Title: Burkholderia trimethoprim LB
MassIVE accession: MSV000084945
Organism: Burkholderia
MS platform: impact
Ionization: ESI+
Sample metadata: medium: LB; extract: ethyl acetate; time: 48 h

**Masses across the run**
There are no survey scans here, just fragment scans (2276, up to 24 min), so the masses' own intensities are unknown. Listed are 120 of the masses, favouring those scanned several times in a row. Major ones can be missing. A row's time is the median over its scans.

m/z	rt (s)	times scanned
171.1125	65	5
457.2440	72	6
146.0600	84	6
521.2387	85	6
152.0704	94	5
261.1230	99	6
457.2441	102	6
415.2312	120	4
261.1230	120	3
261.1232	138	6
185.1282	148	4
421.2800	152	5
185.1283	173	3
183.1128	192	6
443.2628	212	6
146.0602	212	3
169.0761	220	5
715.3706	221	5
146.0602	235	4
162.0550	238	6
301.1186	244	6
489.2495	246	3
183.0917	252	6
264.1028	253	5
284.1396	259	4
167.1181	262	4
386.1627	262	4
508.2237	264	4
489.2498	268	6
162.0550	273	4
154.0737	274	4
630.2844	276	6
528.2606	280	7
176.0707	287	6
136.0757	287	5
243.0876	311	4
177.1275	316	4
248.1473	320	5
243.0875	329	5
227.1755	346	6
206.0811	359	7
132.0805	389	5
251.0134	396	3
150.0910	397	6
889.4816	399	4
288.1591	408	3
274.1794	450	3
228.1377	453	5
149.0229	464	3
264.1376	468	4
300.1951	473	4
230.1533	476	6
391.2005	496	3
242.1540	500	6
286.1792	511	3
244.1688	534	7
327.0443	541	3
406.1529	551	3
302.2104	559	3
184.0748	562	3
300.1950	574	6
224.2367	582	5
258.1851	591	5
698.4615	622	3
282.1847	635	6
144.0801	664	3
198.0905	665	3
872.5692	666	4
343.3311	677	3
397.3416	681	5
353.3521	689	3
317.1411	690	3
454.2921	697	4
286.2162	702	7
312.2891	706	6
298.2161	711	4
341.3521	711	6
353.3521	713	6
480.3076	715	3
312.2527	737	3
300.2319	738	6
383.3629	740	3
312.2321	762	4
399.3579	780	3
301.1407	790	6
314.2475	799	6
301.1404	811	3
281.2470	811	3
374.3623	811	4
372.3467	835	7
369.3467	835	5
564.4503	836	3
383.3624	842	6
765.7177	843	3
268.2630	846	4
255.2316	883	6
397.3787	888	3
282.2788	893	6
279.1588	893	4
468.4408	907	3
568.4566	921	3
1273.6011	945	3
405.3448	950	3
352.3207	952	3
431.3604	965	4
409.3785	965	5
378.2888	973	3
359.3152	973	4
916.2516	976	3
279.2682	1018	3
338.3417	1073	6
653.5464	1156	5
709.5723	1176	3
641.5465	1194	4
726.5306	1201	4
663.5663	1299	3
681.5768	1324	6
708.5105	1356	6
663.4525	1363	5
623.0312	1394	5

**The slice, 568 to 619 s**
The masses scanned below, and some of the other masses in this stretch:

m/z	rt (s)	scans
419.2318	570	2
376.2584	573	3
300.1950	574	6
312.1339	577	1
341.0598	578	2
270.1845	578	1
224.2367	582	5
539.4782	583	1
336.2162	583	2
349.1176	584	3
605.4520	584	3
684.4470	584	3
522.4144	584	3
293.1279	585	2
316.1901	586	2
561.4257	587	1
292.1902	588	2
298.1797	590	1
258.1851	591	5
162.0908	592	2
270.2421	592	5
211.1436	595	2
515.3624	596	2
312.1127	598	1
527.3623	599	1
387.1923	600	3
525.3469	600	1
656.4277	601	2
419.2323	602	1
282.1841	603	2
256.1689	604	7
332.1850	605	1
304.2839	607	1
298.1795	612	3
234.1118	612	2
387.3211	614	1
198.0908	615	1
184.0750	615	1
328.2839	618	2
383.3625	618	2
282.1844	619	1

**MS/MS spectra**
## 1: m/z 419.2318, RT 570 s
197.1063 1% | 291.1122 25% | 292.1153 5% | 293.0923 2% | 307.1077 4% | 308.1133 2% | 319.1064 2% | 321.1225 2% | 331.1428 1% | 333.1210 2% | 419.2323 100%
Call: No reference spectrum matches. Tentative formulas, best first: C18H35N4O5S+ 0.09.

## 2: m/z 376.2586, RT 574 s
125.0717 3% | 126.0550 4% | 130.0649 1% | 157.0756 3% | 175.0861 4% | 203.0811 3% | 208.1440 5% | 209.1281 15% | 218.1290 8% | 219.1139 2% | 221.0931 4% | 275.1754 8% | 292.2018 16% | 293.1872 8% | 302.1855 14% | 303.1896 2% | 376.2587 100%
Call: Tentatively CC(C)(C)C(=O)Nc1cc(NC(=O)C(C)(C)C)cc(NC(=O)C(C)(C)C)c1 (C21H33N3O3, [M+H]+).
Fragment ions:
  125.0717 C6H9N2O+
  126.0550 C6H8NO2+
  130.0649 C9H8N+
  157.0756 C10H9N2+
  175.0861 C10H11N2O+
  203.0811 C11H11N2O2+
  208.1440 C11H18N3O+
  209.1281 C11H17N2O2+
  218.1290 C12H16N3O+
  219.1139 C12H15N2O2+
  221.0931 C11H13N2O3+
  275.1754 C16H23N2O2+
  292.2018 C16H26N3O2+ (loss of C5H8O)
  293.1872 C16H25N2O3+ (loss of C5H9N)
  302.1855 C17H24N3O2+ (loss of C4H10O)
  376.2587 C21H34N3O3+ precursor
Ranked candidates for C21H33N3O3 [M+H]+:
  CC(C)(C)C(=O)Nc1cc(NC(=O)C(C)(C)C)cc(NC(=O)C(C)(C)C)c1 (0.69)
  something else (0.31)

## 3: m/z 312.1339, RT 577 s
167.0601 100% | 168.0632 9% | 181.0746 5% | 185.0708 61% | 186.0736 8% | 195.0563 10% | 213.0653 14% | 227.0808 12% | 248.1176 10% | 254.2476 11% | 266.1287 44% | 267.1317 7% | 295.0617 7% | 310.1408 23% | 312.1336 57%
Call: Tentatively CC(C)C(NC(=O)c1cc2c(cn1)[nH]c1ccccc12)C(=O)O (C17H17N3O3, [M+H]+).
Fragment ions:
  167.0601 C11H7N2+
  185.0708 C11H9N2O+
  195.0563 C12H7N2O+
  213.0653 C12H9N2O2+ (loss of C5H9NO)
  227.0808 C13H11N2O2+ (loss of C4H7NO)
  248.1176 C16H14N3+ (loss of CH2O2 + H2O)
  266.1287 C16H16N3O+ (loss of CH2O2)
  312.1336 C17H18N3O3+ precursor
Ranked candidates for C17H17N3O3 [M+H]+:
  CC(C)C(NC(=O)c1cc2c(cn1)[nH]c1ccccc12)C(=O)O (0.56)
  CC(C)C(NC(=O)c1nccc2c1[nH]c1ccccc12)C(=O)O (in silico) (0.05)
  something else (0.39)

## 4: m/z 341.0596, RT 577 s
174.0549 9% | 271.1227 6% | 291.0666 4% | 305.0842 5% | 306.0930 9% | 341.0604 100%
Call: Tentative composition C19H15Cl2N2+.
Fragment ions:
  271.1227 C19H15N2+ (loss of Cl2)
  291.0666 C18H12ClN2+ (loss of CH3Cl)
  305.0842 C19H14ClN2+ (loss of HCl)
  306.0930 C19H15ClN2+•
  341.0604 C19H15Cl2N2+ precursor

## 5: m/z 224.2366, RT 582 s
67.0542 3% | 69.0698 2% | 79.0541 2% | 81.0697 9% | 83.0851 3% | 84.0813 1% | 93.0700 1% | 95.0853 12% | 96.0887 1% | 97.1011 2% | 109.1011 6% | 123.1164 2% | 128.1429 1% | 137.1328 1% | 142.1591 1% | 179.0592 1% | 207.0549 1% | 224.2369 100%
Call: Composition C15H30N+; not identified further.
Fragment ions:
  67.0542 C5H7+
  69.0698 C5H9+
  79.0541 C6H7+
  81.0697 C6H9+
  83.0851 C6H11+
  84.0813 C5H10N+
  93.0700 C7H9+
  95.0853 C7H11+
  97.1011 C7H13+
  109.1011 C8H13+
  123.1164 C9H15+
  128.1429 C8H18N+ (loss of C7H12)
  137.1328 C10H17+ (loss of C5H13N)
  142.1591 C9H20N+ (loss of C6H10)
  224.2369 C15H30N+ precursor

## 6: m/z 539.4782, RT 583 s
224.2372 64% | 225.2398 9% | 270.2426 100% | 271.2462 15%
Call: Composition C32H63N2O4+; not identified further.
Fragment ions:
  224.2372 C15H30N+
  270.2426 C16H32NO2+

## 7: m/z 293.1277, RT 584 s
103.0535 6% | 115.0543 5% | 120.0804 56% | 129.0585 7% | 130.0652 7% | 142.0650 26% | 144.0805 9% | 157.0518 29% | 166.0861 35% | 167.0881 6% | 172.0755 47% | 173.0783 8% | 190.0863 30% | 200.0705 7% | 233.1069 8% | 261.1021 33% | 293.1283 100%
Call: Ion C18H17N2O2+, likely [M+H]+ of C18H16N2O2; structure open.
Fragment ions:
  103.0535 C8H7+
  115.0543 C9H7+
  120.0804 C8H10N+
  130.0652 C9H8N+
  142.0650 C10H8N+
  144.0805 C10H10N+
  157.0518 C10H7NO+•
  166.0861 C9H12NO2+
  172.0755 C11H10NO+
  190.0863 C11H12NO2+
  200.0705 C12H10NO2+ (loss of C6H7N)
  233.1069 C16H13N2+ (loss of C2H4O2)
  261.1021 C17H13N2O+ (loss of CH4O)
  293.1283 C18H17N2O2+ precursor

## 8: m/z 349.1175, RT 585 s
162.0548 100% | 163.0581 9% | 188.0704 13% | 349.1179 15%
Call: Tentatively CC(c1c(O)c2ccccc2[nH]c1=O)c1c(O)c2ccccc2[nH]c1=O (C20H16N2O4, [M+H]+).
Fragment ions:
  162.0548 C9H8NO2+
  188.0704 C11H10NO2+
  349.1179 C20H17N2O4+ precursor
Ranked candidates for C20H16N2O4 [M+H]+:
  CC(c1c(O)c2ccccc2[nH]c1=O)c1c(O)c2ccccc2[nH]c1=O (0.62)
  something else (0.38)

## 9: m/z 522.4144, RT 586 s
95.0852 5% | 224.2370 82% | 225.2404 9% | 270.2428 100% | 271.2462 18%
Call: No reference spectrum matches. Tentative formulas, best first: C31H56NO5+ 0.83. Assuming C31H56NO5+: assigned product ions: 270.2428 C16H32NO2+, 224.2370 C15H30N+, 95.0852 C7H11+.

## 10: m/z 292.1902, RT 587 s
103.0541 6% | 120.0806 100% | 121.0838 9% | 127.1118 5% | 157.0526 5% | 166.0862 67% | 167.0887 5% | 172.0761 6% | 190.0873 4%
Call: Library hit: Phe-C8:0; C17H25NO3; [M+H]+; CCCCCCCC(=O)NC(Cc1ccccc1)C(=O)O. No standard was run, so an isomer is possible.
Fragment ions:
  103.0541 C8H7+
  120.0806 C8H10N+ phenylalanine immonium
  127.1118 C8H15O+ (piece *C(=O)CCCCCCC)
  166.0862 C9H12NO2+ (piece *NC(Cc1ccccc1)C(=O)O)

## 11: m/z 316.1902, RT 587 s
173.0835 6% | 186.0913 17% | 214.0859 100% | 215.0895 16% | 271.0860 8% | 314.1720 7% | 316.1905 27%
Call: Ion C19H26NO3+, likely [M+H]+ of C19H25NO3; structure open.
Fragment ions:
  186.0913 C12H12NO+
  214.0859 C13H12NO2+
  316.1905 C19H26NO3+ precursor

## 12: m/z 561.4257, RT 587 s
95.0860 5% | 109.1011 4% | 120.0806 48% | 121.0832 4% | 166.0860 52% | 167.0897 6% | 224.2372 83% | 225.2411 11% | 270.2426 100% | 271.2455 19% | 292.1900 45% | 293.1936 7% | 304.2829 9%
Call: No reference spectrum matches. No formula scored well. Fragments with one fitting formula: 120.0806 C8H10N+, 95.0860 C7H11+. Often a marker: 120.0806 (phenylalanine immonium); isomers are possible.

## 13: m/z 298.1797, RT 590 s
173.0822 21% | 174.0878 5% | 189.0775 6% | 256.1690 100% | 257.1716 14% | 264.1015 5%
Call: Ion C19H24NO2+, likely [M+H]+ of C19H23NO2; structure open.
Fragment ions:
  256.1690 C17H22NO+ (loss of C2H2O)
Ranked candidates for C19H23NO2 [M+H]+:
  CCCCCC=Cc1nc2ccccc2c(OC(C)=O)c1C (in silico) (0.13)
  something else (0.87)

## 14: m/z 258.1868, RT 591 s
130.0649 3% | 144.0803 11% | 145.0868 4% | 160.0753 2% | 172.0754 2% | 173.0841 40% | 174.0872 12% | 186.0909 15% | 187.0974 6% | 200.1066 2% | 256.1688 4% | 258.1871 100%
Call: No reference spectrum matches. No formula scored well. Fragments with one fitting formula: 144.0803 C10H10N+, 130.0649 C9H8N+.

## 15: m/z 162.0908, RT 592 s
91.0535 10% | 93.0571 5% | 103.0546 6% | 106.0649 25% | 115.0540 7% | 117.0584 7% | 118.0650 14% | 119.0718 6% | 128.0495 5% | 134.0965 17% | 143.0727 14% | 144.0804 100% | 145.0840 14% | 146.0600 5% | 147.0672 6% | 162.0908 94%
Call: Ion C10H12NO+, likely [M+H]+ of C10H11NO; structure open.
Fragment ions:
  91.0535 C7H7+ (loss of C3H5NO)
  103.0546 C8H7+ (loss of C2H5NO)
  106.0649 C7H8N+ (loss of C3H4O)
  115.0540 C9H7+ (loss of CH5NO)
  118.0650 C8H8N+ (loss of C2H4O)
  128.0495 C9H6N+
  134.0965 C9H12N+ (loss of CO)
  143.0727 C10H9N+•
  144.0804 C10H10N+ (loss of H2O)
  146.0600 C9H8NO+ (loss of CH4)
  162.0908 C10H12NO+ precursor
Ranked candidates for C10H11NO [M+H]+:
  Dereplicator Identification - Pediculine, CC1C=C(CO)c2ccncc21 (0.15)
  3-methyl-3,4-dihydro-1H-quinolin-2-one, CC1Cc2ccccc2NC1=O (0.03)
  something else (0.82)

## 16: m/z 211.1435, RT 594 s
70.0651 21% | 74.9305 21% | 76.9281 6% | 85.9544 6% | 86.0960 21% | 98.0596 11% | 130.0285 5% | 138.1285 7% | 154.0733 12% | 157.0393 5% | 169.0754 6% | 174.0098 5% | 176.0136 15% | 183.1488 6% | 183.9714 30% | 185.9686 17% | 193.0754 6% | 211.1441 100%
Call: Ion C11H19N2O2+, likely [M+H]+ of C11H18N2O2; structure open.

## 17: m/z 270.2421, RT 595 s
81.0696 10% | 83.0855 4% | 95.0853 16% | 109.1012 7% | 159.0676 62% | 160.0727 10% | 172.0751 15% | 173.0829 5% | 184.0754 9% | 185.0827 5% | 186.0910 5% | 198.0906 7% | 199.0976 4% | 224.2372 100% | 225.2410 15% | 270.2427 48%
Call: Ion C16H32NO2+, likely [M+H]+ of C16H31NO2; structure open.
Fragment ions:
  81.0696 C6H9+
  83.0855 C6H11+
  95.0853 C7H11+
  109.1012 C8H13+
  224.2372 C15H30N+ (loss of CH2O2)
  270.2427 C16H32NO2+ precursor
Ranked candidates for C16H31NO2 [M+H]+:
  2-aminohexadec-9-enoic acid, CCCCCCC=CCCCCCCC(N)C(=O)O (0.15)
  1-undecylpyrrolidine-2-carboxylic acid, CCCCCCCCCCCN1CCCC1C(=O)O (0.06)
  CCCCCCCCCCNC1(C(=O)O)CCCC1 (0.06)
  azacyclohexadecane-2-carboxylic acid, O=C(O)C1CCCCCCCCCCCCCCN1 (0.05)
  something else (0.68)

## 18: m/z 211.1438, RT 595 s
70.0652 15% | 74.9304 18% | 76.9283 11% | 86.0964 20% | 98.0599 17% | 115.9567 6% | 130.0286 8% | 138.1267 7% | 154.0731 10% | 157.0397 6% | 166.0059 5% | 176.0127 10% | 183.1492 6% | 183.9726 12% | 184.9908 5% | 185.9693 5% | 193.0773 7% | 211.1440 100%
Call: Ion C11H19N2O2+, likely [M+H]+ of C11H18N2O2; structure open.

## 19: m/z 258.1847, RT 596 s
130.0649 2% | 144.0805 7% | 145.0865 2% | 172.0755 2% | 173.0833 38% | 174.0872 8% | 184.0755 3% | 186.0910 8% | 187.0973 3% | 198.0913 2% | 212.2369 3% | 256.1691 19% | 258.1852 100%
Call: Likely HMHQ, CCCCCCCc1[nH]c2ccccc2c(=O)c1C (C17H23NO, [M+H]+).
Fragment ions:
  130.0649 C9H8N+
  144.0805 C10H10N+
  172.0755 C11H10NO+ (piece *Cc1[nH]c2ccccc2c(=O)c1C)
  173.0833 C11H11NO+•
  186.0910 C12H12NO+ (piece *CCc1[nH]c2ccccc2c(=O)c1C)
  258.1852 C17H24NO+ precursor
Ranked candidates for C17H23NO [M+H]+:
  HMHQ, CCCCCCCc1[nH]c2ccccc2c(=O)c1C (0.82)
  something else (0.18)

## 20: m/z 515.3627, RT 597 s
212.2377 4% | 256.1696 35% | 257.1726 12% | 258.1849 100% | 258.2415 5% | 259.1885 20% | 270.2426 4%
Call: Composition C34H47N2O2+; not identified further.
Fragment ions:
  212.2377 C14H30N+
  256.1696 C17H22NO+
  258.1849 C17H24NO+
  258.2415 C15H32NO2+
  270.2426 C16H32NO2+

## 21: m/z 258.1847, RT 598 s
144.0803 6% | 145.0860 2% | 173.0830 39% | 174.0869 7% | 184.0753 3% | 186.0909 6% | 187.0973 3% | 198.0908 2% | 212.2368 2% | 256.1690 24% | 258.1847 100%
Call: Likely HMHQ, CCCCCCCc1[nH]c2ccccc2c(=O)c1C (C17H23NO, [M+H]+).
Fragment ions:
  144.0803 C10H10N+
  173.0830 C11H11NO+•
  186.0909 C12H12NO+ (piece *CCc1[nH]c2ccccc2c(=O)c1C)
  258.1847 C17H24NO+ precursor
Ranked candidates for C17H23NO [M+H]+:
  HMHQ, CCCCCCCc1[nH]c2ccccc2c(=O)c1C (0.81)
  something else (0.19)

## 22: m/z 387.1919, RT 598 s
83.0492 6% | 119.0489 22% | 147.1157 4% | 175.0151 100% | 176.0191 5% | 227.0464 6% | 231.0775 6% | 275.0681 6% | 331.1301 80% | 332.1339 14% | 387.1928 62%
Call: Tentative composition C19H32O6P+.
Fragment ions:
  83.0492 C5H7O+
  119.0489 C8H7O+
  175.0151 C6H8O4P+
  227.0464 C10H12O4P+
  231.0775 C10H16O4P+
  275.0681 C11H16O6P+
  331.1301 C15H24O6P+ (loss of C4H8)
  387.1928 C19H32O6P+ precursor
Ranked candidates for C19H31O6P [M+H]+:
  CC(C)(C)c1ccc(OP2(=O)OCC(CO)(CO)CO2)c(C(C)(C)C)c1 (in silico) (0.18)
  something else (0.82)

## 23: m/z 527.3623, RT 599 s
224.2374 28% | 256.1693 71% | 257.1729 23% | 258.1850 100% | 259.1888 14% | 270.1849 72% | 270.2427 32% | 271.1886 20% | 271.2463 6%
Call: Tentative composition C35H47N2O2+.
Fragment ions:
  224.2374 C15H30N+
  256.1693 C17H22NO+
  258.1850 C17H24NO+
  270.1849 C18H24NO+
  270.2427 C16H32NO2+

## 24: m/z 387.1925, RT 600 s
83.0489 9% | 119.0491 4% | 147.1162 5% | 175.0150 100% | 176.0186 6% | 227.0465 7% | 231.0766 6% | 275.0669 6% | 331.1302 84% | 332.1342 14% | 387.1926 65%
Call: Tentative composition C19H32O6P+.
Fragment ions:
  83.0489 C5H7O+
  119.0491 C8H7O+
  147.1162 C11H15+
  175.0150 C6H8O4P+
  227.0465 C10H12O4P+
  231.0766 C10H16O4P+
  275.0669 C11H16O6P+
  331.1302 C15H24O6P+ (loss of C4H8)
  387.1926 C19H32O6P+ precursor
Ranked candidates for C19H31O6P [M+H]+:
  CC(C)(C)c1ccc(OP2(=O)OCC(CO)(CO)CO2)c(C(C)(C)C)c1 (in silico) (0.18)
  something else (0.82)

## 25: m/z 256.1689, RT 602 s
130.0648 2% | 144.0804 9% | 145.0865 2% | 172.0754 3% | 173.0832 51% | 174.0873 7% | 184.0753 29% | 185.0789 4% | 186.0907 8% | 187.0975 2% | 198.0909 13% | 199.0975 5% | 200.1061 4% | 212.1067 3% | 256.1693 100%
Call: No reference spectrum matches. Tentative formulas, best first: C17H22NO+ 0.89. The first would be C17H21NO as [M+H]+. Assuming C17H22NO+: assigned product ions: 212.1067 C14H14NO+, 200.1061 C13H14NO+, 198.0909 C13H12NO+, 186.0907 C12H12NO+, 184.0753 C12H10NO+, 172.0754 C11H10NO+, 144.0804 C10H10N+, 130.0648 C9H8N+.

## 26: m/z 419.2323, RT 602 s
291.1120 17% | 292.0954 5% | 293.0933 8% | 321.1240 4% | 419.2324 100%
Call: Tentative composition C26H31N2O3+.
Fragment ions:
  291.1120 C18H15N2O2+
  292.0954 C18H14NO3+
  293.0933 C17H13N2O3+
  321.1240 C19H17N2O3+ (loss of C7H14)
  419.2324 C26H31N2O3+ precursor
Ranked candidates for C26H30N2O3 [M+H]+:
  CCOC(=O)C1=C(Nc2ccccc2)C(=O)N(C2CCCCC2)C1c1ccc(C)cc1 (0.10)
  nonan-2-yl 4-[5-(2-hydroxyphenyl)pyrimidin-2-yl]benzoate, CCCCCCCC(C)OC(=O)c1ccc(-c2ncc(-c3ccccc3O)cn2)cc1 (0.03)
  2-methyloctyl 4-[5-(2-hydroxyphenyl)pyrimidin-2-yl]benzoate, CCCCCCC(C)COC(=O)c1ccc(-c2ncc(-c3ccccc3O)cn2)cc1 (0.03)
  something else (0.84)

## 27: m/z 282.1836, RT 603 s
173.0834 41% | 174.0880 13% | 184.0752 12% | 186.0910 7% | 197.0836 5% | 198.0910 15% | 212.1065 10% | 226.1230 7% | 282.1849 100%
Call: Ion C19H24NO+, likely [M+H]+ of C19H23NO; structure open.
Fragment ions:
  173.0834 C11H11NO+•
  184.0752 C12H10NO+ (loss of C7H14)
  186.0910 C12H12NO+ (loss of C7H12)
  197.0836 C13H11NO+•
  198.0910 C13H12NO+ (loss of C6H12)
  212.1065 C14H14NO+ (loss of C5H10)
  226.1230 C15H16NO+ (loss of C4H8)
  282.1849 C19H24NO+ precursor
Ranked candidates for C19H23NO [M+H]+:
  3-methyl-2-[(1E,3E)-nona-1,3-dienyl]-1H-quinolin-4-one, CCCCCC=CC=Cc1[nH]c2ccccc2c(=O)c1C (0.13)
  2-[(2E)-3,7-dimethylocta-2,6-dienyl]-1H-quinolin-4-one, CC(C)=CCCC(C)=CCc1cc(=O)c2ccccc2[nH]1 (0.06)
  CCC=CCCC1CCc2cc(=O)c3ccccc3n2C1 (0.05)
  CCC=CCC=CCCc1cc(=O)c2ccccc2n1C (in silico) (0.03)
  something else (0.73)

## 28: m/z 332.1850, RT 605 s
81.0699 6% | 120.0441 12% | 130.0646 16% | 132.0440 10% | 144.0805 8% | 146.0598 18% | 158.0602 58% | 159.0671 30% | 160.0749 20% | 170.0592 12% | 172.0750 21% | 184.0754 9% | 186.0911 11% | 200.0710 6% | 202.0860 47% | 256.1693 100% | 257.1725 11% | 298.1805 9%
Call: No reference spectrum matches. Tentative formulas, best first: C19H26NO4+ 0.89. Assuming C19H26NO4+: fragment formulas: 256.1693 C17H22NO+, 202.0860 C12H12NO2+, 200.0710 C12H10NO2+, 186.0911 C12H12NO+, 184.0754 C12H10NO+, 172.0750 C11H10NO+, 170.0592 C11H8NO+, 160.0749 C10H10NO+, 158.0602 C10H8NO+, 81.0699 C6H9+.

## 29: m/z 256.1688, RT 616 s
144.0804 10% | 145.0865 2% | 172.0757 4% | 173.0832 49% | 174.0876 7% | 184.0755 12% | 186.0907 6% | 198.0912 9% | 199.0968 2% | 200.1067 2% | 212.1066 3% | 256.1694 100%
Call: Composition C17H22NO+; not identified further.
Fragment ions:
  144.0804 C10H10N+
  172.0757 C11H10NO+ (loss of C6H12)
  173.0832 C11H11NO+•
  184.0755 C12H10NO+ (loss of C5H12)
  186.0907 C12H12NO+ (loss of C5H10)
  198.0912 C13H12NO+ (loss of C4H10)
  200.1067 C13H14NO+ (loss of C4H8)
  212.1066 C14H14NO+ (loss of C3H8)
  256.1694 C17H22NO+ precursor

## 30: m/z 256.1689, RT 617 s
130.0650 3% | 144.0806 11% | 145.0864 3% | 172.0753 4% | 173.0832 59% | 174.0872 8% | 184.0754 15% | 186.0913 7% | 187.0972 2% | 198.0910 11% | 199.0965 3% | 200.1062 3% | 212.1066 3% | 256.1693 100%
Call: Composition C17H22NO+; not identified further.
Fragment ions:
  130.0650 C9H8N+
  144.0806 C10H10N+
  172.0753 C11H10NO+ (loss of C6H12)
  173.0832 C11H11NO+•
  184.0754 C12H10NO+ (loss of C5H12)
  186.0913 C12H12NO+ (loss of C5H10)
  198.0910 C13H12NO+ (loss of C4H10)
  200.1062 C13H14NO+ (loss of C4H8)
  212.1066 C14H14NO+ (loss of C3H8)
  256.1693 C17H22NO+ precursor

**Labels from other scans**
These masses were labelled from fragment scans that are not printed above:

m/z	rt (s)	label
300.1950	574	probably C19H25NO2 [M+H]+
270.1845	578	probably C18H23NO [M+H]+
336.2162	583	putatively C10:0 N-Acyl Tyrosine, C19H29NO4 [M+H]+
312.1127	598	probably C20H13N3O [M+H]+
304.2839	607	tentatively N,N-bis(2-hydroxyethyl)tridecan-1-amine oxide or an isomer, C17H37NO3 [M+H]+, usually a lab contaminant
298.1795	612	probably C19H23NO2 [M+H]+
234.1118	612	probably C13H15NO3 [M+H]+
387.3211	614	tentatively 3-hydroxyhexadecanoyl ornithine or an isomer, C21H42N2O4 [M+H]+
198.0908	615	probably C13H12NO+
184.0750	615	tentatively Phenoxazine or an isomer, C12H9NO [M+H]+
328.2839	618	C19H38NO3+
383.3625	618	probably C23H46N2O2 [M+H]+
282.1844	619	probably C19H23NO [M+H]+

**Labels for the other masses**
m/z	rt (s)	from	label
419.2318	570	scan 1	unknown
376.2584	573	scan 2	tentatively CC(C)(C)C(=O)Nc1cc(NC(=O)C(C)(C)C)cc(NC(=O)C(C)(C)C)c1, C21H33N3O3 [M+H]+, usually a lab contaminant
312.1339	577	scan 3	tentatively CC(C)C(NC(=O)c1cc2c(cn1)[nH]c1ccccc12)C(=O)O, C17H17N3O3 [M+H]+
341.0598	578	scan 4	tentatively C19H15Cl2N2+
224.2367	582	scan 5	C15H30N+
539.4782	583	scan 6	C32H63N2O4+
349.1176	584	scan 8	tentatively CC(c1c(O)c2ccccc2[nH]c1=O)c1c(O)c2ccccc2[nH]c1=O, C20H16N2O4 [M+H]+
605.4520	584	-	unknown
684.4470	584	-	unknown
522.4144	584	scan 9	unknown
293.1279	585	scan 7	probably C18H16N2O2 [M+H]+
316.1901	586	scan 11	probably C19H25NO3 [M+H]+
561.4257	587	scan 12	unknown
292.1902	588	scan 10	putatively Phe-C8:0, C17H25NO3 [M+H]+
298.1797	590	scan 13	probably C19H23NO2 [M+H]+
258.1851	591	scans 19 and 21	likely HMHQ, C17H23NO [M+H]+
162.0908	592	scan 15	probably C10H11NO [M+H]+
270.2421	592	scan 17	probably C16H31NO2 [M+H]+
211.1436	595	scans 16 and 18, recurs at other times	probably C11H18N2O2 [M+H]+ (perhaps background, or a peak's tail)
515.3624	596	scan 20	C34H47N2O2+
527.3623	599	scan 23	tentatively C35H47N2O2+
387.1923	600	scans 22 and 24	tentatively C19H32O6P+
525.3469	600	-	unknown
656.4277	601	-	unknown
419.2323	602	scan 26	tentatively C26H31N2O3+
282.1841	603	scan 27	probably C19H23NO [M+H]+
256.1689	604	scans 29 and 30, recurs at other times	C17H22NO+ (perhaps background, or a peak's tail)
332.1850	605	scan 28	unknown